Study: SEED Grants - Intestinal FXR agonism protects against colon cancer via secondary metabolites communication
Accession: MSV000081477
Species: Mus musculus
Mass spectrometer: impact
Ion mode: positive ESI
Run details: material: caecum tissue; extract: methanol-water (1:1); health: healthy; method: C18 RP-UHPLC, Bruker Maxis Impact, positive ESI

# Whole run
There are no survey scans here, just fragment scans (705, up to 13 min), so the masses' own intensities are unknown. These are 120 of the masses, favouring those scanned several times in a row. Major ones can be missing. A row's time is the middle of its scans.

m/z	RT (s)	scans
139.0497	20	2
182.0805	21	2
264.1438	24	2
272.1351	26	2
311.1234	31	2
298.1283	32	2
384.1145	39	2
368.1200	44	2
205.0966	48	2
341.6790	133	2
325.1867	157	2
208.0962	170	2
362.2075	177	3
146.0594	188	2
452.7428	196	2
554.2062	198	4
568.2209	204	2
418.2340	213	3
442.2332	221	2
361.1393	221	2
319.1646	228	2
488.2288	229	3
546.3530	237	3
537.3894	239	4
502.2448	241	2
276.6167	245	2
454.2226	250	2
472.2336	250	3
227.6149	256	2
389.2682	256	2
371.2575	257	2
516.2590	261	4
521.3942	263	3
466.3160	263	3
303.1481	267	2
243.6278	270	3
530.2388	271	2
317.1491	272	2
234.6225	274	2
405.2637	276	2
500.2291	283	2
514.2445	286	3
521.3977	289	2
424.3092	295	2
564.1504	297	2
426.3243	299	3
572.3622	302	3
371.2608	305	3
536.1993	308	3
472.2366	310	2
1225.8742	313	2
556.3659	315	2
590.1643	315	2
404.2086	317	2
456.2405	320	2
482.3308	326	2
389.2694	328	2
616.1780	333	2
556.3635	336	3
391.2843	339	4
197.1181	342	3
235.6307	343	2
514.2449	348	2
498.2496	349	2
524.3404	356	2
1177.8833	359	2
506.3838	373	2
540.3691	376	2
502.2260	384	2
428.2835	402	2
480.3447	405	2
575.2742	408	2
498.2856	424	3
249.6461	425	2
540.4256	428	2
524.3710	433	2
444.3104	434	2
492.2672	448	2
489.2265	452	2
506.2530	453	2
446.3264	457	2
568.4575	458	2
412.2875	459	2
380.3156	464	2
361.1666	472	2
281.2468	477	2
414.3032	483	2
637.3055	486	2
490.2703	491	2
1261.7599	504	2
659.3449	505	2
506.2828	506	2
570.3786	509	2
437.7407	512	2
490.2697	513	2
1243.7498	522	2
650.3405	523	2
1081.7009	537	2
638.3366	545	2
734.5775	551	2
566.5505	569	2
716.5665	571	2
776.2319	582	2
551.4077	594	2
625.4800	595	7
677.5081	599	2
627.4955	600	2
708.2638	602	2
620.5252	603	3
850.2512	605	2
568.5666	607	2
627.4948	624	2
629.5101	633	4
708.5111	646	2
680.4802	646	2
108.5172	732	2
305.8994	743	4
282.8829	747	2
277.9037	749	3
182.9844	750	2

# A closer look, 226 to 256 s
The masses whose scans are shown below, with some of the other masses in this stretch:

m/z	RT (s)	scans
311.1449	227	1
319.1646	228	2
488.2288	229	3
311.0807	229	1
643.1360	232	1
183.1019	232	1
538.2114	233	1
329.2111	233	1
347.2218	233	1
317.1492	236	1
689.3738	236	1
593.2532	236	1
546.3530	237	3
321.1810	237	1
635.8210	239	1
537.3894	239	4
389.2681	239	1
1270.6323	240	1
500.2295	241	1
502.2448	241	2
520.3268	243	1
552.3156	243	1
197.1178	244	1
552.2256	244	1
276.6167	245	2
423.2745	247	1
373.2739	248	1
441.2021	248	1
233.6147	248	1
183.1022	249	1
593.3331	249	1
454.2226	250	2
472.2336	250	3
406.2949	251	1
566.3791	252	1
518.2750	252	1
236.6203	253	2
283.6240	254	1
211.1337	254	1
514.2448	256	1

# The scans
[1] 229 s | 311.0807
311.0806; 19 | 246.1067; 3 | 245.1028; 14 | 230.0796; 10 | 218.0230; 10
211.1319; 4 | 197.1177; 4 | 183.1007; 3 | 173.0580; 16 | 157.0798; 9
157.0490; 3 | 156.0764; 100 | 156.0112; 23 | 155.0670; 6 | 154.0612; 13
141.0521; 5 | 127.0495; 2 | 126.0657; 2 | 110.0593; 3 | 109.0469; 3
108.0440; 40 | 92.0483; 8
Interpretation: [M+H]+ of C12H14N4O4S, probably Sulfadimethoxine, COc1cc(NS(=O)(=O)c2ccc(N)cc2)nc(OC)n1. Class: Benzene and substituted derivatives.
Peak assignments:
311.0806 = C12H15N4O4S+ precursor
245.1028 = C12H13N4O2+ loss of H2O2S
230.0796 = C11H10N4O2+•
218.0230 = C6H8N3O4S+ from *S(=O)(=O)Nc1cc(OC)nc(OC)n1
173.0580 = C9H7N3O+•
156.0764 = C6H10N3O2+ from *Nc1cc(OC)nc(OC)n1
156.0112 = C6H6NO2S+ from *S(=O)(=O)c1ccc(N)cc1
154.0612 = C6H8N3O2+ from *Nc1cc(OC)nc(OC)n1
108.0440 = C6H6NO+
92.0483 = C6H6N+ from *c1ccc(N)cc1
Possible structures for C12H14N4O4S [M+H]+ (probability):
Sulfadimethoxine, COc1cc(NS(=O)(=O)c2ccc(N)cc2)nc(OC)n1, p=0.78
sulphamoprine, COc1cc(OC)nc(NS(=O)(=O)c2ccc(N)cc2)n1, p=0.09
Sulfadoxine, COc1ncnc(NS(=O)(=O)c2ccc(N)cc2)c1OC, p=0.05
something else, p=0.08

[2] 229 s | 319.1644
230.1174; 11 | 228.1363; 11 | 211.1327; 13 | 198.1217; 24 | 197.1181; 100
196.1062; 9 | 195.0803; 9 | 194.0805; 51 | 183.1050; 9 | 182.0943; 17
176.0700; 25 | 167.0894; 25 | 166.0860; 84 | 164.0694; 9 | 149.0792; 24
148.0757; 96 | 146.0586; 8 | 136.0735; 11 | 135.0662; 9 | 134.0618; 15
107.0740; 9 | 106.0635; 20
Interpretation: Ion C17H23N2O4+, likely [M+H]+ of C17H22N2O4; structure open.
Peak assignments:
230.1174 = C14H16NO2+ loss of C3H7NO2
228.1363 = C15H18NO+ loss of C2H5NO3
211.1327 = C12H19O3+
197.1181 = C14H15N+•
195.0803 = C14H11O+
194.0805 = C10H12NO3+
182.0943 = C10H14O3+•
176.0700 = C10H10NO2+
166.0860 = C9H12NO2+
164.0694 = C9H10NO2+
148.0757 = C9H10NO+
146.0586 = C9H8NO+

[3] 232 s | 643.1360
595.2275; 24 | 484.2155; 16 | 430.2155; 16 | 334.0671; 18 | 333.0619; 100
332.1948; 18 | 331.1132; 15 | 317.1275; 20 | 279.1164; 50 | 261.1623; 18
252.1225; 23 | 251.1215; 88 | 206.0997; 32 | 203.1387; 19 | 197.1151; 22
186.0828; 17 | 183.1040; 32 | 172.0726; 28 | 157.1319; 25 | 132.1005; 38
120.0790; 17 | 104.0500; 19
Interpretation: Comes out with scan 1, and the two masses fit one molecule, C12H14N4O4S, as [M+H]+ there and [2M+Na]+ here. That would make the ion C24H28N8NaO8S2+.
Peak assignments:
484.2155 = C22H28N8O5+•
172.0726 = C9H11NNaO+
104.0500 = C7H6N+

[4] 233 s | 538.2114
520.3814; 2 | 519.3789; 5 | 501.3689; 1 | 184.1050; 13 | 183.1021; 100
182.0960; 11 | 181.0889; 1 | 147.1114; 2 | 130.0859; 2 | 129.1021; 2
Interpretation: Ion formula probably C22H36NO14+. This scan alone may not settle the call.
Peak assignments:
183.1021 = C10H15O3+
182.0960 = C13H12N+

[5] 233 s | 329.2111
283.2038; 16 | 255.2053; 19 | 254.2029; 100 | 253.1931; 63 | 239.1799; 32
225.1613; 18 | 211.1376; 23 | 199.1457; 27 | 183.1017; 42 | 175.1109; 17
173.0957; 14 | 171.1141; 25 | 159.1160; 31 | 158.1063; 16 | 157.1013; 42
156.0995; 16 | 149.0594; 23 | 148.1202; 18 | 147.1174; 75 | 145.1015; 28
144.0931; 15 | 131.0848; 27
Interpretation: Ion formula C21H29O3+; adduct and structure open.
Peak assignments:
283.2038 = C20H27O+ loss of CH2O2
254.2029 = C19H26+•
253.1931 = C19H25+ loss of C2H4O3
239.1799 = C18H23+ loss of C3H6O3
183.1017 = C10H15O3+
175.1109 = C12H15O+
173.0957 = C12H13O+
159.1160 = C12H15+
157.1013 = C12H13+
149.0594 = C9H9O2+
145.1015 = C11H13+
144.0931 = C11H12+•
131.0848 = C10H11+
Possible structures for C21H28O3 [M+H]+ (probability):
COC(=O)C=C(C)C=CC=C(C)C=CC1=C(C)C(=O)CCC1(C)C, p=0.20
1,11-bis(furan-3-yl)-4,8-dimethylundeca-3,7-dien-6-ol, CC(=CC(O)CC(C)=CCCc1ccoc1)CCCc1ccoc1, p=0.05
CC(=CC(O)CC(C)=CCCc1ccco1)CCCc1ccoc1, p=0.03
something else, p=0.72

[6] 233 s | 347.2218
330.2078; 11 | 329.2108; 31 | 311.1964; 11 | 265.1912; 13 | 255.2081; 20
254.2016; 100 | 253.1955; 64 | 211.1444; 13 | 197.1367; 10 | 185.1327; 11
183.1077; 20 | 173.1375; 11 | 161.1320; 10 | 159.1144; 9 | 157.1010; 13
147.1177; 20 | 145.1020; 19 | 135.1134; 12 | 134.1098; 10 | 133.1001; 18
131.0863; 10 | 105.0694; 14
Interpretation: Ion C21H31O4+, likely [M+H]+ of C21H30O4; structure open.
Peak assignments:
329.2108 = C21H29O3+ loss of H2O
254.2016 = C19H26+•
253.1955 = C19H25+ loss of C2H6O4
185.1327 = C14H17+
161.1320 = C12H17+
157.1010 = C12H13+
133.1001 = C10H13+
105.0694 = C8H9+

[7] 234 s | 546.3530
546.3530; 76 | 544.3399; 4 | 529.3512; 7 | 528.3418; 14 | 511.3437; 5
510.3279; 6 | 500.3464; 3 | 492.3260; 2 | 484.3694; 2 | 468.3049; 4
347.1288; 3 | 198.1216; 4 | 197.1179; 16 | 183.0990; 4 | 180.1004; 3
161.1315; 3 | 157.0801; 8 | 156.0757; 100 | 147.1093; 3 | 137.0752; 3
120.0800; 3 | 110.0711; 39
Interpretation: Ion C30H48N3O6+, likely [M+H]+ of C30H47N3O6; structure open. Class: Steroids and steroid derivatives.
Peak assignments:
546.3530 = C30H48N3O6+ precursor
528.3418 = C30H46N3O5+ loss of H2O
510.3279 = C30H44N3O4+ loss of 2 H2O
156.0757 = C6H10N3O2+
110.0711 = C5H8N3+
Possible structures for C30H47N3O6 [M+H]+ (probability):
CC(CCC(=O)O)C1CCC2C3C(O)CC4CC(NC(Cc5cnc[nH]5)C(=O)O)CCC4(C)C3CC(O)C12C, p=0.27
His-bMCA, CC(CCC(=O)NC(Cc1cnc[nH]1)C(=O)O)C1CCC2C3C(O)C(O)C4CC(O)CCC4(C)C3CCC12C (in silico), p=0.06
something else, p=0.67

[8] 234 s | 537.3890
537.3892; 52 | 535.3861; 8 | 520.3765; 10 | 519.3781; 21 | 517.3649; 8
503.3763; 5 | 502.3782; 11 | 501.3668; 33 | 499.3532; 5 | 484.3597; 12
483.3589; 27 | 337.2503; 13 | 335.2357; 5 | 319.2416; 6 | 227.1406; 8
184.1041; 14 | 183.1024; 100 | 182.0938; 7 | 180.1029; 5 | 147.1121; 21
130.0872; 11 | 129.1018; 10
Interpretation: Ion C30H53N2O6+, likely [M+H]+ of C30H52N2O6; structure open.

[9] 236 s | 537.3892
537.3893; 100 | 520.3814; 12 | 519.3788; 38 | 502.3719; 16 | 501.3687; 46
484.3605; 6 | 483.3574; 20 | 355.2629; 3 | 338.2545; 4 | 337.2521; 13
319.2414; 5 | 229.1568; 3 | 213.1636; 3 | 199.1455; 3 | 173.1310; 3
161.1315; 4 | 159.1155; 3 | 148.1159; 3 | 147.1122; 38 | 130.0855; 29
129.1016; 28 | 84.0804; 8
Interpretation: Ion C30H53N2O6+, likely [M+H]+ of C30H52N2O6; structure open. Class: Steroids and steroid derivatives.
Peak assignments:
537.3893 = C30H53N2O6+ precursor
519.3788 = C30H51N2O5+ loss of H2O
501.3687 = C30H49N2O4+ loss of 2 H2O
483.3574 = C30H47N2O3+ loss of 3 H2O
229.1568 = C16H21O+
213.1636 = C16H21+
173.1310 = C13H17+
161.1315 = C12H17+
159.1155 = C12H15+
147.1122 = C6H15N2O2+
130.0855 = C6H12NO2+
129.1016 = C6H13N2O+
84.0804 = C5H10N+

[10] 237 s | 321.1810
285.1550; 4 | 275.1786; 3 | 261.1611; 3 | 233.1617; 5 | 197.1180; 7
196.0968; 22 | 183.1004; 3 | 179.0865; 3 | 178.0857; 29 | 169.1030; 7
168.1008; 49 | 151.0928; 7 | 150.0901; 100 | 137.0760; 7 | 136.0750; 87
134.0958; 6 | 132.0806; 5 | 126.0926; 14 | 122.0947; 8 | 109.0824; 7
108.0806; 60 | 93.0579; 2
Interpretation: Ion formula C17H25N2O4+; adduct and structure open.
Peak assignments:
196.0968 = C10H14NO3+
178.0857 = C10H12NO2+
168.1008 = C9H14NO2+
150.0901 = C9H12NO+
136.0750 = C8H10NO+
134.0958 = C9H12N+
132.0806 = C9H10N+
108.0806 = C7H10N+

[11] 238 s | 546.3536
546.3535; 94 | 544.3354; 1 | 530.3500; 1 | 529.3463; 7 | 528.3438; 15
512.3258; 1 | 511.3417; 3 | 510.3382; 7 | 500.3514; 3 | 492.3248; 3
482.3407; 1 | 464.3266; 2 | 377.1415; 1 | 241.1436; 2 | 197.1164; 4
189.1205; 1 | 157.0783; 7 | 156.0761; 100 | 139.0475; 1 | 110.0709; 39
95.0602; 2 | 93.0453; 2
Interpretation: Ion C30H48N3O6+, likely [M+H]+ of C30H47N3O6; structure open. Class: Steroids and steroid derivatives.
Peak assignments:
546.3535 = C30H48N3O6+ precursor
528.3438 = C30H46N3O5+ loss of H2O
197.1164 = C11H17O3+
156.0761 = C6H10N3O2+
110.0709 = C5H8N3+
Possible structures for C30H47N3O6 [M+H]+ (probability):
His-CA, CC(CCC(=O)NC(Cc1cnc[nH]1)C(=O)O)C1CCC2C3C(O)CC4CC(O)CCC4(C)C3CC(O)C12C, p=0.14
His-bMCA, CC(CCC(=O)NC(Cc1cnc[nH]1)C(=O)O)C1CCC2C3C(O)C(O)C4CC(O)CCC4(C)C3CCC12C (in silico), p=0.08
something else, p=0.78

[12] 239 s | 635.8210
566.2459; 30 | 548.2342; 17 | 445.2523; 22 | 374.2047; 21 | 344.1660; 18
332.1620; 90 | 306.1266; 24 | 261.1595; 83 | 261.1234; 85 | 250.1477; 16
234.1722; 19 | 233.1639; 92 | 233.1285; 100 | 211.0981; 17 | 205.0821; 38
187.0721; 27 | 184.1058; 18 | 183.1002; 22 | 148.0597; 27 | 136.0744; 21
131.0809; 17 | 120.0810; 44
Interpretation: By mass alone: 131.0809 C5H11N2O2+, 120.0810 C8H10N+.

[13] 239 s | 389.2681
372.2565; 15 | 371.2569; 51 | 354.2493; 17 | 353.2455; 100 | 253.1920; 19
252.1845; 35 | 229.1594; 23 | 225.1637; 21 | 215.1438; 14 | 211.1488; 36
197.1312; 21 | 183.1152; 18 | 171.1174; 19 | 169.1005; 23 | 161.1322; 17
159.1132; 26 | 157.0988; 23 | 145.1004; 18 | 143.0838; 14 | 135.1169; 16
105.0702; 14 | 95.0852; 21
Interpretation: Ion C24H37O4+, likely [M+H-2H2O]+ of C24H40O6; structure open. Class: Steroids and steroid derivatives.
Peak assignments:
371.2569 = C24H35O3+ loss of H2O
353.2455 = C24H33O2+ loss of 2 H2O
225.1637 = C17H21+
197.1312 = C15H17+
183.1152 = C14H15+
169.1005 = C13H13+
161.1322 = C12H17+
145.1004 = C11H13+
135.1169 = C10H15+
105.0702 = C8H9+
95.0852 = C7H11+
Possible structures (probability):
3beta,7alpha,12alpha-Trihydroxychol-5-en-24-oic Acid, CC(CCC(=O)O)C1CCC2C3C(O)C=C4CC(O)CCC4(C)C3CC(O)C12C as [M+H-H2O]+, p=0.11
CC(CCC(=O)O)C1CCC2C3C(O)C(O)C4CC(O)CCC4(C)C3CC(O)C12C as [M+H-2H2O]+, p=0.05
CC(CCC(=O)O)C1CCC2C3C(=O)C(O)C4CC(O)CCC4(C)C3CCC12C as [M+H-H2O]+, p=0.04
something else, p=0.80

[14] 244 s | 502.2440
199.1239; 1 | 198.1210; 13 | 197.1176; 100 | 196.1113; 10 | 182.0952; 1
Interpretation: Ion formula probably C27H36NO8+. This scan alone may not settle the call.
Peak assignments:
197.1176 = C11H17O3+
196.1113 = C14H14N+

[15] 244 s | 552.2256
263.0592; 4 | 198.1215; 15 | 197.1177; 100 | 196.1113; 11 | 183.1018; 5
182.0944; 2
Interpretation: Ion formula probably C23H38NO14+. This scan alone may not settle the call.
Peak assignments:
197.1177 = C11H17O3+
196.1113 = C14H14N+
183.1018 = C10H15O3+

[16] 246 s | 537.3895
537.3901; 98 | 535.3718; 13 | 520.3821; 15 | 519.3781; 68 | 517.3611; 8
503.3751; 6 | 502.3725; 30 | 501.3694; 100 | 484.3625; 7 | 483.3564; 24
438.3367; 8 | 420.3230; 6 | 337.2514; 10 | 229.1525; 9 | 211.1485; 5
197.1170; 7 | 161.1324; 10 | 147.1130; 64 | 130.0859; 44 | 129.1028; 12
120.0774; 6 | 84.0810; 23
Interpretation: Ion C30H53N2O6+, likely [M+H]+ of C30H52N2O6; structure open. Class: Steroids and steroid derivatives.
Peak assignments:
537.3901 = C30H53N2O6+ precursor
519.3781 = C30H51N2O5+ loss of H2O
501.3694 = C30H49N2O4+ loss of 2 H2O
483.3564 = C30H47N2O3+ loss of 3 H2O
438.3367 = C29H44NO2+
420.3230 = C29H42NO+
229.1525 = C11H21N2O3+
211.1485 = C16H19+
197.1170 = C11H17O3+
161.1324 = C12H17+
147.1130 = C6H15N2O2+
130.0859 = C6H12NO2+
129.1028 = C6H13N2O+
84.0810 = C5H10N+

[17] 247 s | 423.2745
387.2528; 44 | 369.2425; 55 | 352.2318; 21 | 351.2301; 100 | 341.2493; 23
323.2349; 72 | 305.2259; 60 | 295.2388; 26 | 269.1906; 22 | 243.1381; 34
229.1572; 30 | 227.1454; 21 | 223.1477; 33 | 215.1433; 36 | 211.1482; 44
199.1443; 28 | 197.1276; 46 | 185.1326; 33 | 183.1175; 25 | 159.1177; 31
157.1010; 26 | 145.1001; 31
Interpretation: Ion C24H39O6+, likely [M+H]+ of C24H38O6; structure open. Class: Steroids and steroid derivatives.
Peak assignments:
387.2528 = C24H35O4+ loss of 2 H2O
369.2425 = C24H33O3+ loss of 3 H2O
351.2301 = C24H31O2+
323.2349 = C23H31O+
305.2259 = C23H29+
229.1572 = C16H21O+
223.1477 = C17H19+
215.1433 = C15H19O+
211.1482 = C16H19+
185.1326 = C14H17+
157.1010 = C12H13+
145.1001 = C11H13+
Possible structures for C24H38O6 [M+H]+ (probability):
CC(CCC(=O)O)C1CCC2C3C(O)CC4CC(O)CCC4(C)C3C(=O)C(O)C12C, p=0.15
CC(CCC(=O)O)C1CCC2C3C(O)CC4CC(O)CCC4(C)C3C(O)C(=O)C12C, p=0.08
CC(CCC(=O)O)C1CCC2C3C(=O)C(O)C4CC(O)CCC4(C)C3CC(O)C12C, p=0.07
something else, p=0.70

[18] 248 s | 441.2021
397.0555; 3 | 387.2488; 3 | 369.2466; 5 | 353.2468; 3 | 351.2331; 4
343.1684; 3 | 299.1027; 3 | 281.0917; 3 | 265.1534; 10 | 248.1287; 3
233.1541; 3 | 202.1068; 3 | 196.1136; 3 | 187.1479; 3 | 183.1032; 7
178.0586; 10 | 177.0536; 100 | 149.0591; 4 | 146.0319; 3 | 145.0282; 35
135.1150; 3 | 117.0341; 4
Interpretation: [M+H]+ of C24H28N2O6, probably Diferuloyl putrescine, COc1cc(C=CC(=O)NCCCCNC(=O)C=Cc2ccc(O)c(OC)c2)ccc1O. Class: Cinnamic acids and derivatives.
Peak assignments:
265.1534 = C14H21N2O3+ from *NCCCCNC(=O)C=Cc1ccc(O)c(OC)c1
177.0536 = C10H9O3+ feruloyl acylium
149.0591 = C9H9O2+ from *C=Cc1ccc(O)c(OC)c1
145.0282 = C9H5O2+
117.0341 = C8H5O+
Possible structures for C24H28N2O6 [M+H]+ (probability):
Diferuloyl putrescine, COc1cc(C=CC(=O)NCCCCNC(=O)C=Cc2ccc(O)c(OC)c2)ccc1O, p=0.80
something else, p=0.20

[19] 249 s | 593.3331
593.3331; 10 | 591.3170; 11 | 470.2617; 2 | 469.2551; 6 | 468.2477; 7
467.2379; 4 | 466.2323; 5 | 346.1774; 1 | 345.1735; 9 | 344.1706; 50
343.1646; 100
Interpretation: Ion C33H45N4O6+, likely [M+H]+ of C33H44N4O6; structure open. Class: Tetrapyrroles and derivatives.
Peak assignments:
593.3331 = C33H45N4O6+ precursor
469.2551 = C28H37O6+
468.2477 = C26H34N3O5+
466.2323 = C26H32N3O5+
344.1706 = C19H24N2O4+•
343.1646 = C19H23N2O4+
Possible structures for C33H44N4O6 [M+H]+ (probability):
CCC1=C(C)C(=O)NC1CC1=NC(=Cc2[nH]c(CC3NC(=O)C(CC)C3C)c(C)c2CCC(=O)O)C(CCC(=O)O)=C1C (in silico), p=0.12
CCC=C(C)C(Cc1[nH]c(C=C2N=C(CC3NC(=O)C(C)=C3CC)C(C)=C2CCC(=O)O)c(CCC(=O)O)c1C)NC=O, p=0.04
something else, p=0.84

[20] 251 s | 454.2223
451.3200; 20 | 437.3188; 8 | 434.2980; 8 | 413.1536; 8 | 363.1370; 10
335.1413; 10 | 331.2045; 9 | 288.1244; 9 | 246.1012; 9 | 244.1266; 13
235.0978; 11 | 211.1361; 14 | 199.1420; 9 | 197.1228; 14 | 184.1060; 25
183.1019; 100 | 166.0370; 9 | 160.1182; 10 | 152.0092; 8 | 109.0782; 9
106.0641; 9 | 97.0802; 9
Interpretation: By mass alone: 106.0641 C7H8N+.

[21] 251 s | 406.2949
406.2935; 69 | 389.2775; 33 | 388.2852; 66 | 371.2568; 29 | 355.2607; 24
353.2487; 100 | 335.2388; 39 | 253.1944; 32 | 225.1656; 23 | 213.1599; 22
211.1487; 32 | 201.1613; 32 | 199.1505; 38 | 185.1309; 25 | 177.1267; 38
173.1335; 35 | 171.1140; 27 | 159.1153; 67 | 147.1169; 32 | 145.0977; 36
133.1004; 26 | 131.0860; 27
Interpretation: Ion formula C24H40NO4+; adduct and structure open.

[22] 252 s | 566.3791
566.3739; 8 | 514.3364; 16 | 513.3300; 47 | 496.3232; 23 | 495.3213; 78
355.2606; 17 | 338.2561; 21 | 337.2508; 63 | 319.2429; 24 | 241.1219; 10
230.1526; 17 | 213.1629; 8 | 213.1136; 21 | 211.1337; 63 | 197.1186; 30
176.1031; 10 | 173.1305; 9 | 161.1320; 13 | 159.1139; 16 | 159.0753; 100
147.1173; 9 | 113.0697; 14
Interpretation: Ion C30H52N3O7+, likely [M+H]+ of C30H51N3O7; structure open. Class: Steroids and steroid derivatives.
Peak assignments:
566.3739 = C30H52N3O7+ precursor
514.3364 = C30H46N2O5+•
513.3300 = C30H45N2O5+ loss of 2 H2O + NH3
495.3213 = C30H43N2O4+
241.1219 = C16H17O2+
230.1526 = C15H20NO+
213.1629 = C16H21+
213.1136 = C14H15NO+•
211.1337 = C15H17N+•
197.1186 = C14H15N+•
176.1031 = C6H14N3O3+
161.1320 = C12H17+
159.0753 = C6H11N2O3+
147.1173 = C11H15+
113.0697 = C5H9N2O+

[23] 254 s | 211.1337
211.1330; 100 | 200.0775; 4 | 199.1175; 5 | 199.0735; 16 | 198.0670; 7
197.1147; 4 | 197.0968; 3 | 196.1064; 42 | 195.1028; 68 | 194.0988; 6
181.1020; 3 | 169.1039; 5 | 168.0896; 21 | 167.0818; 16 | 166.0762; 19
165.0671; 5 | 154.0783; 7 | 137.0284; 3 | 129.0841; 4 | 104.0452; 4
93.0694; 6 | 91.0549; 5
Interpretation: Ion formula probably C12H19O3+. Possibly formed in the source.

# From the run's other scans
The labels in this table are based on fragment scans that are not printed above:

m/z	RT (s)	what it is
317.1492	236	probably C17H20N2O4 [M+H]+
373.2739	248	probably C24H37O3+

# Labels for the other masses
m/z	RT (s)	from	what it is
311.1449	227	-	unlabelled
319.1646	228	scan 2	probably C17H22N2O4 [M+H]+
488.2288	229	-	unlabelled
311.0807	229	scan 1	likely Sulfadimethoxine, C12H14N4O4S [M+H]+, often an added standard
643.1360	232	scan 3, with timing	probably [2M+Na]+ of the molecule that gives 311.0807 (likely Sulfadimethoxine), often an added standard
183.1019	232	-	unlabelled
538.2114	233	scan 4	tentatively C22H36NO14+
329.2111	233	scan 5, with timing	probably [M+H-H2O]+ of the molecule that gives 347.2218 (C21H30O4)
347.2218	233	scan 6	probably C21H30O4 [M+H]+
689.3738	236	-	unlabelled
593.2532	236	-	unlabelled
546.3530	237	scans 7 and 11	probably C30H47N3O6 [M+H]+
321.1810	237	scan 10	C17H25N2O4+
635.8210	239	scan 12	unlabelled
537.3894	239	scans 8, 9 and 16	probably C30H52N2O6 [M+H]+
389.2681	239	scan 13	probably C24H40O6 [M+H-2H2O]+
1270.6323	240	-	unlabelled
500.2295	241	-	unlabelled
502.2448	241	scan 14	tentatively C27H36NO8+
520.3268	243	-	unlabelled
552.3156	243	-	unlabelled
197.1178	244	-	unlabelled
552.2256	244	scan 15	tentatively C23H38NO14+
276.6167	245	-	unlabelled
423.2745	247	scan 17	probably C24H38O6 [M+H]+
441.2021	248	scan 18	likely Diferuloyl putrescine, C24H28N2O6 [M+H]+
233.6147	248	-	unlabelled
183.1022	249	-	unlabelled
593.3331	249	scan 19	probably C33H44N4O6 [M+H]+
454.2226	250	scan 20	unlabelled
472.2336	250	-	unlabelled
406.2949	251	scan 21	probably C24H40NO4+
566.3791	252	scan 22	probably C30H51N3O7 [M+H]+
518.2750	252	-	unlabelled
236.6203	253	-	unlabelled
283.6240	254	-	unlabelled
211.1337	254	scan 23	tentatively C12H19O3+
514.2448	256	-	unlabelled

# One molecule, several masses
- At 229 s, 2 masses probably come from one molecule, likely Sulfadimethoxine (C12H14N4O4S), often an added standard: 311.0807 [M+H]+ and 643.1360 [2M+Na]+.
- At 233 s, 2 masses probably come from one molecule, C21H30O4: 347.2218 [M+H]+ and 329.2111 [M+H-H2O]+.